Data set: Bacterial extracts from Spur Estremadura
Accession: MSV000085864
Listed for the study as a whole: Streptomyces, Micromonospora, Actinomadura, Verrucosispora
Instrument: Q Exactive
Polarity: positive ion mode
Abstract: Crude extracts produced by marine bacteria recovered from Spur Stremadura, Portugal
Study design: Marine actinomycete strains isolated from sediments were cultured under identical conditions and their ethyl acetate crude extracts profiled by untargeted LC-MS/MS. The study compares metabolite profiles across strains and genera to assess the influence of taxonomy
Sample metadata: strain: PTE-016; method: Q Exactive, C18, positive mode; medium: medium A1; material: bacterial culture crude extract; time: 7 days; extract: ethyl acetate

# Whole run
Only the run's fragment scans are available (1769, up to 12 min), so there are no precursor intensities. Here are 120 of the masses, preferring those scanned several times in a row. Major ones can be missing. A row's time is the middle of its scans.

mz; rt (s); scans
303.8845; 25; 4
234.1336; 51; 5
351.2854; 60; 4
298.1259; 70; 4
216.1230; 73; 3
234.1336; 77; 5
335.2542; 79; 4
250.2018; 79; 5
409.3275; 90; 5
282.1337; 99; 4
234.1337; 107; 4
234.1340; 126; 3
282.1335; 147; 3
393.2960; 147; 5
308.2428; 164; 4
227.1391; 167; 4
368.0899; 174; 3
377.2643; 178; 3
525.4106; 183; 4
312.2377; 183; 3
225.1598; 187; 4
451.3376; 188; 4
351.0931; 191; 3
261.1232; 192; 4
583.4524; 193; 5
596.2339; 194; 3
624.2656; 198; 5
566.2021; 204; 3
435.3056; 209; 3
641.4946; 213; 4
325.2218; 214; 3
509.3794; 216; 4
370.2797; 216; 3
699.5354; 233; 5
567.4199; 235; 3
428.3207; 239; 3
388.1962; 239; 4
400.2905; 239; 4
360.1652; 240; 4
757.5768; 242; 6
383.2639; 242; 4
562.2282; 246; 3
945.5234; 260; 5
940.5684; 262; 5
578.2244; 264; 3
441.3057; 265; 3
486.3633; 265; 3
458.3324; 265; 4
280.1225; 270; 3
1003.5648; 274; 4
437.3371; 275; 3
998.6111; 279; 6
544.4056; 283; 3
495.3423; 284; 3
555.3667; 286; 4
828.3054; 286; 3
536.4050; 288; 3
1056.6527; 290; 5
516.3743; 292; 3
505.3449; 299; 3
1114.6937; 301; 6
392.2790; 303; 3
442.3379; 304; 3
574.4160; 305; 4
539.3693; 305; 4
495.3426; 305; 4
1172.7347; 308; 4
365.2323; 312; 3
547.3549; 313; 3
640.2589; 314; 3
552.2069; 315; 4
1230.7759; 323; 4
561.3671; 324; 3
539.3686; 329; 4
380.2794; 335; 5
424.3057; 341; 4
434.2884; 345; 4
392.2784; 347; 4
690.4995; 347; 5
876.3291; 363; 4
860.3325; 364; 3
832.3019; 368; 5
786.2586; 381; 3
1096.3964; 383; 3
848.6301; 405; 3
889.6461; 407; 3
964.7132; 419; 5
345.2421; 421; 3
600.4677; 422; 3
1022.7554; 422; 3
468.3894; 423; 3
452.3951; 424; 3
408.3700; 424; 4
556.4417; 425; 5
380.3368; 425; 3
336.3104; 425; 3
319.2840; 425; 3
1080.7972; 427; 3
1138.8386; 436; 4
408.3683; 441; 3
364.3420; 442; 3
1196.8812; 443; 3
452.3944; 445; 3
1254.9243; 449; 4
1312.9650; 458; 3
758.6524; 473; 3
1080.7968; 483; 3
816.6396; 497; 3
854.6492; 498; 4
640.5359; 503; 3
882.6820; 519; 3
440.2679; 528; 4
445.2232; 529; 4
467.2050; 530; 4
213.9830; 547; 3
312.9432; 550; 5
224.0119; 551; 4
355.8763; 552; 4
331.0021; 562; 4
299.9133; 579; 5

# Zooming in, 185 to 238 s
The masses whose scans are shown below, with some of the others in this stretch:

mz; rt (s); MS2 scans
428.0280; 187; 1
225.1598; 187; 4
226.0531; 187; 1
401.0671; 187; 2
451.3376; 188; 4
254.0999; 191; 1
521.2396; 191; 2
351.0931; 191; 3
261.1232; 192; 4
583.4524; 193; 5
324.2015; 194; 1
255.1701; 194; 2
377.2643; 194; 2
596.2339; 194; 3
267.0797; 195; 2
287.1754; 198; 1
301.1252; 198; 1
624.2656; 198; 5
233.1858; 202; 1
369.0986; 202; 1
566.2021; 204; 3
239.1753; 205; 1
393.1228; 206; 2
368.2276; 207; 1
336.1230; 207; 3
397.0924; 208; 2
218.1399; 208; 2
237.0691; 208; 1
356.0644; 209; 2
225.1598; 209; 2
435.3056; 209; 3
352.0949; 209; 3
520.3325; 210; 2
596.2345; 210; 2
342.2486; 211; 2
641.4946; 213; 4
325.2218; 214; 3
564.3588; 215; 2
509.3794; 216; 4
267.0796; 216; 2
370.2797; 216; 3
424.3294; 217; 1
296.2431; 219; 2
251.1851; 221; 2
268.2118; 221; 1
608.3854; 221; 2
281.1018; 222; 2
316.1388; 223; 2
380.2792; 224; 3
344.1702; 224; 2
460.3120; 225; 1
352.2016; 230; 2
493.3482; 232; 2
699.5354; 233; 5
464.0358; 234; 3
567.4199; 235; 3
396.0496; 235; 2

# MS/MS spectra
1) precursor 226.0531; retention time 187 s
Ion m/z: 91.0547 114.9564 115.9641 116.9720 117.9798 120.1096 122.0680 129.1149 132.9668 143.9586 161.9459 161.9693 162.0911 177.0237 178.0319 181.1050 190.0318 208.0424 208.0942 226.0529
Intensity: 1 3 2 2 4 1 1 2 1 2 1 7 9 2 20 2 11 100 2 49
Ion C10H12NO3S+, likely [M+H]+ of C10H11NO3S; structure open.
Structure candidates for C10H11NO3S [M+H]+, most likely first:
  0.05 OCC1N=C(c2ccccc2O)SC1O (in silico)
  0.04 Oc1ccccc1C1=NC(C(O)O)CS1 (in silico)
  0.03 OCC1(O)CSC(c2ccccc2O)=N1 (in silico)
  0.88 something else
Peaks:
  162.0911 = C10H12NO+ (loss of O2S)
  178.0319 = C9H8NOS+ (loss of CH4O2)
  190.0318 = C10H8NOS+ (loss of 2 H2O)
  208.0424 = C10H10NO2S+ (loss of H2O)
  226.0529 = C10H12NO3S+ precursor

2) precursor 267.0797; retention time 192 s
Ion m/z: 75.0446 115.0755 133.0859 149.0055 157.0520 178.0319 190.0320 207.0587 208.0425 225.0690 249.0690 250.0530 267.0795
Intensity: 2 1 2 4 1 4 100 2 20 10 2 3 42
Tentative composition C12H15N2O3S+.
Peaks:
  149.0055 = C8H5OS+ (loss of C4H10N2O2)
  190.0320 = C10H8NOS+ (loss of C2H7NO2)
  208.0425 = C10H10NO2S+ (loss of C2H5NO)
  225.0690 = C10H13N2O2S+ (loss of C2H2O)
  267.0795 = C12H15N2O3S+ precursor

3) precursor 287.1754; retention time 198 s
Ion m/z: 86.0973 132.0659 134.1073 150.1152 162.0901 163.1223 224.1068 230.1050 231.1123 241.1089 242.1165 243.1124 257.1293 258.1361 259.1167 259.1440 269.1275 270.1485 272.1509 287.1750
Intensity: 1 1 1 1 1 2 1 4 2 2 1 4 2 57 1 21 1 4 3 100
Composition C17H23N2O2+; not identified further.
Peaks:
  243.1124 = C14H15N2O2+ (loss of C3H8)
  258.1361 = C15H18N2O2+•
  259.1440 = C15H19N2O2+ (loss of C2H4)
  270.1485 = C17H20NO2+ (loss of NH3)
  287.1750 = C17H23N2O2+ precursor

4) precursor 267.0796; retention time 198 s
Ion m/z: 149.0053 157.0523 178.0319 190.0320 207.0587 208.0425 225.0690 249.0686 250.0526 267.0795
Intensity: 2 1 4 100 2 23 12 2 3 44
Composition C12H15N2O3S+; not identified further.
Peaks:
  190.0320 = C10H8NOS+ (loss of C2H7NO2)
  208.0425 = C10H10NO2S+ (loss of C2H5NO)
  225.0690 = C10H13N2O2S+ (loss of C2H2O)
  267.0795 = C12H15N2O3S+ precursor

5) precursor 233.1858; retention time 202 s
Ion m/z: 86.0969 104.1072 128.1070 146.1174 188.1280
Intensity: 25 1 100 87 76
Composition C11H25N2O3+; not identified further.
Structure candidates for C11H21NO3 [M+NH4]+, most likely first:
  0.18 7-(butanoylamino)heptanoic acid, CCCC(=O)NCCCCCCC(=O)O
  0.82 something else
Peaks:
  86.0969 = C5H12N+ (loss of C6H13NO3)
  128.1070 = C7H14NO+ (loss of C4H11NO2)
  146.1174 = C7H16NO2+ (loss of C4H9NO)
  188.1280 = C9H18NO3+ (loss of C2H7N)

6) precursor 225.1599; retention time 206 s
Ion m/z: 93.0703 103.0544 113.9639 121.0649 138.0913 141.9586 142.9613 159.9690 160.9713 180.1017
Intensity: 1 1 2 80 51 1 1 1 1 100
Composition C12H21N2O2+; not identified further. Class: Phenols.
Peaks:
  121.0649 = C8H9O+ (loss of C4H12N2O)
  138.0913 = C8H12NO+ (loss of C4H9NO)
  180.1017 = C10H14NO2+ (loss of C2H7N)

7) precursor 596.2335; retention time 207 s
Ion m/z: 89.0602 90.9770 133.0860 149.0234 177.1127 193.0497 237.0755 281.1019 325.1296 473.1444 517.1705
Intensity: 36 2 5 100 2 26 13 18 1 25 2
Ion C28H38NO13+, likely [M+NH4]+ of C28H34O13; structure open.
Structure candidates for C28H34O13 [M+NH4]+, most likely first:
  0.16 O=C(OCCOCCO)c1ccccc1C(=O)OCCOCCOC(=O)c1ccccc1C(=O)OCCOCCO
  0.84 something else
Peaks:
  89.0602 = C4H9O2+
  133.0860 = C6H13O3+
  149.0234 = C8H5O3+
  193.0497 = C10H9O4+
  237.0755 = C12H13O5+
  281.1019 = C14H17O6+

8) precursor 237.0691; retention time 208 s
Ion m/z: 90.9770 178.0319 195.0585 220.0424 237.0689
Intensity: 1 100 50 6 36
Ion C11H13N2O2S+, likely [M+H]+ of C11H12N2O2S; structure open.
Peaks:
  178.0319 = C9H8NOS+ (loss of C2H5NO)
  195.0585 = C9H11N2OS+ (loss of C2H2O)
  220.0424 = C11H10NO2S+ (loss of NH3)
  237.0689 = C11H13N2O2S+ precursor

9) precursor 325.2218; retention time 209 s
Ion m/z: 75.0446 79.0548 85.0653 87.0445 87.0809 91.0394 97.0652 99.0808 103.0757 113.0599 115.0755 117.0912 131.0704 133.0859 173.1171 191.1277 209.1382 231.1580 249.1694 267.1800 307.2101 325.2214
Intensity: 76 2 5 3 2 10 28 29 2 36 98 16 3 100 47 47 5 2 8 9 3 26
Ion C15H33O7+, likely [M+H]+ of C15H32O7; structure open.
Structure candidates for C15H32O7 [M+H]+, most likely first:
  0.12 CC(O)COCC(COCC(C)OCC(C)O)OCC(C)O
  0.05 CC(O)COC(C)COCC(O)COC(C)COC(C)CO
  0.83 something else
Peaks:
  75.0446 = C3H7O2+
  85.0653 = C5H9O+
  91.0394 = C3H7O3+
  97.0652 = C6H9O+
  99.0808 = C6H11O+
  113.0599 = C6H9O2+
  115.0755 = C6H11O2+
  117.0912 = C6H13O2+
  133.0859 = C6H13O3+ (loss of C9H20O4)
  173.1171 = C9H17O3+
  191.1277 = C9H19O4+ (loss of C6H14O3)
  209.1382 = C9H21O5+ (loss of C6H12O2)
  249.1694 = C12H25O5+ (loss of C3H8O2)
  267.1800 = C12H27O6+ (loss of C3H6O)
  325.2214 = C15H33O7+ precursor

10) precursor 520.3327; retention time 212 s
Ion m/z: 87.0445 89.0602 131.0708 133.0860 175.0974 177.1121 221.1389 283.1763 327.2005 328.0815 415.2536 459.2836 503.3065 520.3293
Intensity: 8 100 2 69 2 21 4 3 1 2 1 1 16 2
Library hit: undecaethylene glycol; C22H46O12; [M+NH4]+; OCCOCCOCCOCCOCCOCCOCCOCCOCCOCCOCCO. Class: Organooxygen compounds.
Peaks:
  87.0445 = C4H7O2+
  89.0602 = C4H9O2+ from *CCOCCO
  131.0708 = C6H11O3+
  133.0860 = C6H13O3+ from *CCOCCOCCO
  175.0974 = C8H15O4+
  177.1121 = C8H17O4+ from *CCOCCOCCOCCO
  221.1389 = C10H21O5+ from *CCOCCOCCOCCOCCO
  503.3065 = C22H47O12+ (loss of NH3)
  520.3293 = C22H50NO12+ precursor

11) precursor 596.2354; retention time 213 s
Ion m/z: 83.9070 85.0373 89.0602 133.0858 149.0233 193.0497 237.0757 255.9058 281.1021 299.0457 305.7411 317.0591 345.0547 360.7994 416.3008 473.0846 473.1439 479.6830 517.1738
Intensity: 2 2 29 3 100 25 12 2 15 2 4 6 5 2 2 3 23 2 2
Ion C28H38NO13+, likely [M+NH4]+ of C28H34O13; structure open.
Structure candidates for C28H34O13 [M+NH4]+, most likely first:
  0.16 O=C(OCCOCCO)c1ccccc1C(=O)OCCOCCOC(=O)c1ccccc1C(=O)OCCOCCO
  0.84 something else
Peaks:
  89.0602 = C4H9O2+
  149.0233 = C8H5O3+
  193.0497 = C10H9O4+
  237.0757 = C12H13O5+
  281.1021 = C14H17O6+

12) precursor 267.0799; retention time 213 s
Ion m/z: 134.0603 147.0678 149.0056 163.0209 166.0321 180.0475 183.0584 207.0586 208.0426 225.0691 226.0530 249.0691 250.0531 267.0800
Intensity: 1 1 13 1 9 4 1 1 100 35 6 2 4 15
Ion C12H15N2O3S+, likely [M+H]+ of C12H14N2O3S; structure open.
Peaks:
  149.0056 = C8H5OS+ (loss of C4H10N2O2)
  166.0321 = C8H8NOS+ (loss of C4H7NO2)
  208.0426 = C10H10NO2S+ (loss of C2H5NO)
  225.0691 = C10H13N2O2S+ (loss of C2H2O)
  226.0530 = C10H12NO3S+ (loss of C2H3N)
  250.0531 = C12H12NO3S+ (loss of NH3)
  267.0800 = C12H15N2O3S+ precursor

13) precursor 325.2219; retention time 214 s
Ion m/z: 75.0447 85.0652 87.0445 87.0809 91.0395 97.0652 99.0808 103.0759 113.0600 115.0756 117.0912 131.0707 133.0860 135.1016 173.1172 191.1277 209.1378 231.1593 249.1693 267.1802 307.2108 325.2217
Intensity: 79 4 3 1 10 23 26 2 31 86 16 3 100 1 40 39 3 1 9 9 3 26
Ion C15H33O7+, likely [M+H]+ of C15H32O7; structure open.
Structure candidates for C15H32O7 [M+H]+, most likely first:
  0.12 CC(O)COCC(COCC(C)OCC(C)O)OCC(C)O
  0.05 CC(O)COC(C)COCC(O)COC(C)COC(C)CO
  0.83 something else
Peaks:
  75.0447 = C3H7O2+
  85.0652 = C5H9O+
  91.0395 = C3H7O3+
  97.0652 = C6H9O+
  99.0808 = C6H11O+
  113.0600 = C6H9O2+
  115.0756 = C6H11O2+
  117.0912 = C6H13O2+
  133.0860 = C6H13O3+ (loss of C9H20O4)
  173.1172 = C9H17O3+
  191.1277 = C9H19O4+ (loss of C6H14O3)
  249.1693 = C12H25O5+ (loss of C3H8O2)
  267.1802 = C12H27O6+ (loss of C3H6O)
  325.2217 = C15H33O7+ precursor

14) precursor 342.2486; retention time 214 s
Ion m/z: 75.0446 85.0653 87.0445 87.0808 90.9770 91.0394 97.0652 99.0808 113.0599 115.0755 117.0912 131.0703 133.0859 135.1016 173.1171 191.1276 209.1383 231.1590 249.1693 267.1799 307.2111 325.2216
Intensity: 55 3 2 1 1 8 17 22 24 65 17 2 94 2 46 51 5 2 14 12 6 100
Appears at about the same time as scan 9, and the two masses fit one molecule, C15H32O7, as [M+H]+ there and [M+NH4]+ here. The ion is then C15H36NO7+.
Structure candidates for C15H32O7 [M+NH4]+, most likely first:
  0.12 CC(O)COCC(COCC(C)OCC(C)O)OCC(C)O
  0.88 something else
Peaks:
  75.0446 = C3H7O2+
  91.0394 = C3H7O3+
  97.0652 = C6H9O+
  99.0808 = C6H11O+
  113.0599 = C6H9O2+
  115.0755 = C6H11O2+
  117.0912 = C6H13O2+
  133.0859 = C6H13O3+
  173.1171 = C9H17O3+
  209.1383 = C9H21O5+ (loss of C6H15NO2)
  249.1693 = C12H25O5+
  267.1799 = C12H27O6+ (loss of C3H9NO)
  307.2111 = C15H31O6+ (loss of H2O + NH3)
  325.2216 = C15H33O7+ (loss of NH3)

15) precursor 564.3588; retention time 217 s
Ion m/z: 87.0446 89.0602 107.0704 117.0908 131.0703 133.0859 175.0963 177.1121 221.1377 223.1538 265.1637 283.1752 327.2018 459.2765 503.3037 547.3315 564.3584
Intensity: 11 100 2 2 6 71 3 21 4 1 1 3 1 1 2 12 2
Putatively dodecaethylene glycol (C24H50O13, [M+NH4]+): OCCOCCOCCOCCOCCOCCOCCOCCOCCOCCOCCOCCO. Belongs to Organic oxygen compounds / Organooxygen compounds.
Peaks:
  87.0446 = C4H7O2+
  89.0602 = C4H9O2+ from *CCOCCO
  117.0908 = C6H13O2+
  131.0703 = C6H11O3+
  133.0859 = C6H13O3+ from *CCOCCOCCO
  175.0963 = C8H15O4+
  177.1121 = C8H17O4+ from *CCOCCOCCOCCO
  221.1377 = C10H21O5+ from *CCOCCOCCOCCOCCO
  265.1637 = C12H25O6+ from *CCOCCOCCOCCOCCOCCO
  547.3315 = C24H51O13+ (loss of NH3)
  564.3584 = C24H54NO13+ precursor

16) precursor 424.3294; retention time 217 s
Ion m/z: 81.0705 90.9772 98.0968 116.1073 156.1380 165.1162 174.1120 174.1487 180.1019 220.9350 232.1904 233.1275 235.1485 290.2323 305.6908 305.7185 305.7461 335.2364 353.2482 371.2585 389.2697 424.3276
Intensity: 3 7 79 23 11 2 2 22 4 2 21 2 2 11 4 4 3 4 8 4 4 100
Small ions: 174.1487 C9H20NO2+, 156.1380 C9H18NO+, 116.1073 C6H14NO+, 98.0968 C6H12N+.

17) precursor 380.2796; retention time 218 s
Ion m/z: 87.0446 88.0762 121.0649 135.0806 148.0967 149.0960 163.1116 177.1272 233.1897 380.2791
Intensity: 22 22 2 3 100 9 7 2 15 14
Tentative composition C22H38NO4+.
Peaks:
  87.0446 = C4H7O2+
  88.0762 = C4H10NO+
  148.0967 = C6H14NO3+
  149.0960 = C10H13O+
  163.1116 = C11H15O+
  233.1897 = C16H25O+ (loss of C6H13NO3)
  380.2791 = C22H38NO4+ precursor

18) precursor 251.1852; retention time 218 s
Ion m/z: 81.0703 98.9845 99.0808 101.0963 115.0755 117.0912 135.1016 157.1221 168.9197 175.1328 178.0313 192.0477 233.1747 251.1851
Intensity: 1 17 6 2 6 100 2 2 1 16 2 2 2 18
Composition C12H27O5+; not identified further. Class: Organooxygen compounds.
Peaks:
  99.0808 = C6H11O+
  115.0755 = C6H11O2+
  117.0912 = C6H13O2+ (loss of C6H14O3)
  175.1328 = C9H19O3+ (loss of C3H8O2)
  251.1851 = C12H27O5+ precursor

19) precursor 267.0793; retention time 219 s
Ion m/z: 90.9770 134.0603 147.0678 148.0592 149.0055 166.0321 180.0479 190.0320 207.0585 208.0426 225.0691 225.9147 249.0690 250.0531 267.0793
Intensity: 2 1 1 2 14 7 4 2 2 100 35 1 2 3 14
Ion C12H15N2O3S+, likely [M+H]+ of C12H14N2O3S; structure open.
Peaks:
  149.0055 = C8H5OS+ (loss of C4H10N2O2)
  166.0321 = C8H8NOS+ (loss of C4H7NO2)
  180.0479 = C9H10NOS+ (loss of C3H5NO2)
  208.0426 = C10H10NO2S+ (loss of C2H5NO)
  225.0691 = C10H13N2O2S+ (loss of C2H2O)
  267.0793 = C12H15N2O3S+ precursor

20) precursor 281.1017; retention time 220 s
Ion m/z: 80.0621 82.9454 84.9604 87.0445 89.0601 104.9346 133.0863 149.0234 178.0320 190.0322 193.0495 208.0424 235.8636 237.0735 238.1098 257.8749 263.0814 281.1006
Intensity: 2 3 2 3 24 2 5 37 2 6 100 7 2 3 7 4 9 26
Composition C14H17O6+; not identified further.
Peaks:
  89.0601 = C4H9O2+ (loss of C10H8O4)
  133.0863 = C6H13O3+ (loss of C8H4O3)
  149.0234 = C8H5O3+ (loss of C6H12O3)
  193.0495 = C10H9O4+ (loss of C4H8O2)
  281.1006 = C14H17O6+ precursor

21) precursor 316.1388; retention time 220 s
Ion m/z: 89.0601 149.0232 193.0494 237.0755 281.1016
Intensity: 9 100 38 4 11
Ion C14H22NO7+, likely [M+NH4]+ of C14H18O7; structure open. Class: Benzene and substituted derivatives.
Structure candidates for C14H18O7 [M+NH4]+, most likely first:
  0.08 4-[2-[2-(2-hydroxyethoxy)ethoxy]ethoxycarbonyl]benzoic acid, O=C(O)c1ccc(C(=O)OCCOCCOCCO)cc1
  0.07 2-[2-[2-(2-hydroxyethoxy)ethoxy]ethoxycarbonyl]benzoic acid, O=C(O)c1ccccc1C(=O)OCCOCCOCCO
  0.04 O=C(OCCO)c1ccccc1C(=O)OCCOCCO (in silico)
  0.81 something else
Peaks:
  89.0601 = C4H9O2+
  149.0232 = C8H5O3+
  281.1016 = C14H17O6+ (loss of H2O + NH3)

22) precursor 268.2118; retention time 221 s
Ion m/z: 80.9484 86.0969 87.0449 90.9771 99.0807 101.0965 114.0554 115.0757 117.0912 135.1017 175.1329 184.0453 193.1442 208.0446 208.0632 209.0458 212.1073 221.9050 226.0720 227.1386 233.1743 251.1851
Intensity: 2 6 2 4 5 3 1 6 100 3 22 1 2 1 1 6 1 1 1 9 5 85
Ion C12H30NO5+, likely [M+NH4]+ of C12H26O5; structure open. Class: Organooxygen compounds.
Structure candidates for C12H26O5 [M+NH4]+, most likely first:
  0.22 3-[3-[3-(3-hydroxypropoxy)propoxy]propoxy]propan-1-ol, OCCCOCCCOCCCOCCCO
  0.10 CC(O)COCC(C)OC(C)COCC(C)O
  0.03 CC(O)COC(C)COCC(C)OCC(C)O
  0.65 something else
Peaks:
  99.0807 = C6H11O+
  115.0757 = C6H11O2+
  117.0912 = C6H13O2+
  175.1329 = C9H19O3+
  233.1743 = C12H25O4+ (loss of H2O + NH3)
  251.1851 = C12H27O5+ (loss of NH3)

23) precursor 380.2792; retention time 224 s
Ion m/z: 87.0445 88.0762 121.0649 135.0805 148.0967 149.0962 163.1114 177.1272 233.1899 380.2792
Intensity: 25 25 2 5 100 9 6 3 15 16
Composition C22H38NO4+; not identified further.
Peaks:
  87.0445 = C4H7O2+
  88.0762 = C4H10NO+
  135.0805 = C9H11O+
  148.0967 = C6H14NO3+
  149.0962 = C10H13O+
  163.1114 = C11H15O+
  233.1899 = C16H25O+ (loss of C6H13NO3)
  380.2792 = C22H38NO4+ precursor

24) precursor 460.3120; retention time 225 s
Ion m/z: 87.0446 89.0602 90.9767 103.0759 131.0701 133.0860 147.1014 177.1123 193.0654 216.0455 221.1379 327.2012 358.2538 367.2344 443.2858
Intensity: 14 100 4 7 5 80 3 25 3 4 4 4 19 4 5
Ion C20H46NO10+, likely [M+NH4]+ of C20H42O10; structure open. Class: Organooxygen compounds.
Structure candidates for C20H42O10 [M+NH4]+, most likely first:
  0.09 CC(O)COC(C)COCCOCCOCCOCCOCCOCCOCCO (in silico)
  0.06 CC(CO)OCC(C)OCCOCCOCCOCCOCCOCCOCCO (in silico)
  0.85 something else
Peaks:
  87.0446 = C4H7O2+
  89.0602 = C4H9O2+
  103.0759 = C5H11O2+
  131.0701 = C6H11O3+
  133.0860 = C6H13O3+
  177.1123 = C8H17O4+
  221.1379 = C10H21O5+
  443.2858 = C20H43O10+ (loss of NH3)

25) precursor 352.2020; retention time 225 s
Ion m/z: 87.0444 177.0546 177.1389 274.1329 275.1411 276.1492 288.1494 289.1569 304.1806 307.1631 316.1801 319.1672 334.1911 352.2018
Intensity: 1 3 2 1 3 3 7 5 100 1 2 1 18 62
Ion C21H26N3O2+, likely [M+H]+ of C21H25N3O2; structure open.
Peaks:
  288.1494 = C19H18N3+
  304.1806 = C20H22N3+ (loss of CH4O2)
  334.1911 = C21H24N3O+ (loss of H2O)
  352.2018 = C21H26N3O2+ precursor

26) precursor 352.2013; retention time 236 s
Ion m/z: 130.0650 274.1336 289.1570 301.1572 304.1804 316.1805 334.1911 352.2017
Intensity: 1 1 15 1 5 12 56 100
Ion C21H26N3O2+, likely [M+H]+ of C21H25N3O2; structure open.
Structure candidates for C21H25N3O2 [M+H]+, most likely first:
  0.12 Cc1noc(C)c1-c1cc(C(O)C2CCCC2)c2nc(C3CC3)[nH]c2c1
  0.88 something else
Peaks:
  289.1570 = C19H19N3+•
  304.1804 = C20H22N3+ (loss of CH4O2)
  316.1805 = C21H22N3+ (loss of 2 H2O)
  334.1911 = C21H24N3O+ (loss of H2O)
  352.2017 = C21H26N3O2+ precursor

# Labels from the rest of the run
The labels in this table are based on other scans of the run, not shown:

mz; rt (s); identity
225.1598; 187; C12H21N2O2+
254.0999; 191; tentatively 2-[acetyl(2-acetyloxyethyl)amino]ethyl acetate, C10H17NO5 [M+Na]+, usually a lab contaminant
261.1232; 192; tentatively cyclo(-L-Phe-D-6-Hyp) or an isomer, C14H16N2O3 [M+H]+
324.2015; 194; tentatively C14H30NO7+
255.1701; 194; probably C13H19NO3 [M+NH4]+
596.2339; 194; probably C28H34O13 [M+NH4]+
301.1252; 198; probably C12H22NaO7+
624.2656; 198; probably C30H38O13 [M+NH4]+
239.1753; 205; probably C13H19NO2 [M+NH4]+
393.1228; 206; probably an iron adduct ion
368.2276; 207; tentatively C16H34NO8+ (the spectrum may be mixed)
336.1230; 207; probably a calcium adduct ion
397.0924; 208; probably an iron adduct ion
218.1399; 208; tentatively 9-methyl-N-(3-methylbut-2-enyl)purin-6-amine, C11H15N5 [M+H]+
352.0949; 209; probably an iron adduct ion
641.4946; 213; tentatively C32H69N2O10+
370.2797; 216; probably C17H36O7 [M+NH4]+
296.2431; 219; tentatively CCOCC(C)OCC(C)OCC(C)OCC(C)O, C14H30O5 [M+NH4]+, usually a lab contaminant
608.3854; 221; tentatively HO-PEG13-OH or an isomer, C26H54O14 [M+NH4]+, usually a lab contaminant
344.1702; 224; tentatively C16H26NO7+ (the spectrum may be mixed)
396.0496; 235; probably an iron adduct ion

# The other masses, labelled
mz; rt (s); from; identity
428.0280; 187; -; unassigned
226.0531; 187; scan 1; probably C10H11NO3S [M+H]+
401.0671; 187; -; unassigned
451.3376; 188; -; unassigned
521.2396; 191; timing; probably [2M+H]+ of the molecule that gives 261.1232 (tentatively cyclo(-L-Phe-D-6-Hyp) or an isomer)
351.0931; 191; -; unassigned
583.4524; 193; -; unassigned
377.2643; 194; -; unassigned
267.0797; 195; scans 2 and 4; tentatively C12H15N2O3S+
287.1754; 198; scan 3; C17H23N2O2+
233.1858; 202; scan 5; C11H25N2O3+
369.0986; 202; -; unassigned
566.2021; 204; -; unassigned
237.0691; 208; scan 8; probably C11H12N2O2S [M+H]+
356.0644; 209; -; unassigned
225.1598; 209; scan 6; C12H21N2O2+
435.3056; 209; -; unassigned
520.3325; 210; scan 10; putatively undecaethylene glycol, C22H46O12 [M+NH4]+, usually a lab contaminant
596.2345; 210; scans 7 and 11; probably C28H34O13 [M+NH4]+
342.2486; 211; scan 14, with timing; probably [M+NH4]+ of the molecule that gives 325.2218 (C15H32O7)
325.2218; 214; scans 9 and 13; probably C15H32O7 [M+H]+
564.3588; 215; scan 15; putatively dodecaethylene glycol, C24H50O13 [M+NH4]+, usually a lab contaminant
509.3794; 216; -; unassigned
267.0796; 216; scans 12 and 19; probably C12H14N2O3S [M+H]+
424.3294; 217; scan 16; unassigned
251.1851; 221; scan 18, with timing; probably [M+H]+ of the molecule that gives 268.2118 (C12H26O5)
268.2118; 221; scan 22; probably C12H26O5 [M+NH4]+
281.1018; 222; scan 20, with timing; probably [M+H-H2O]+ of the molecule that gives 316.1388 (C14H18O7)
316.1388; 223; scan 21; probably C14H18O7 [M+NH4]+
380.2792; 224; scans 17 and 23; tentatively C22H38NO4+
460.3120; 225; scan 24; probably C20H42O10 [M+NH4]+
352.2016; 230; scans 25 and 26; probably C21H25N3O2 [M+H]+
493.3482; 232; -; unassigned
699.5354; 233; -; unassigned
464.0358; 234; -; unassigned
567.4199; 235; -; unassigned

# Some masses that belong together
- At 192 s, 2 masses probably come from one molecule, tentatively cyclo(-L-Phe-D-6-Hyp) or an isomer (C14H16N2O3): 261.1232 [M+H]+ and 521.2396 [2M+H]+.
- At 214 s, 2 masses probably come from one molecule, C15H32O7: 325.2218 [M+H]+ and 342.2486 [M+NH4]+.
- At 221 s, 2 masses probably come from one molecule, C12H26O5: 268.2118 [M+NH4]+ and 251.1851 [M+H]+.
- At 223 s, 2 masses probably come from one molecule, C14H18O7: 316.1388 [M+NH4]+ and 281.1018 [M+H-H2O]+.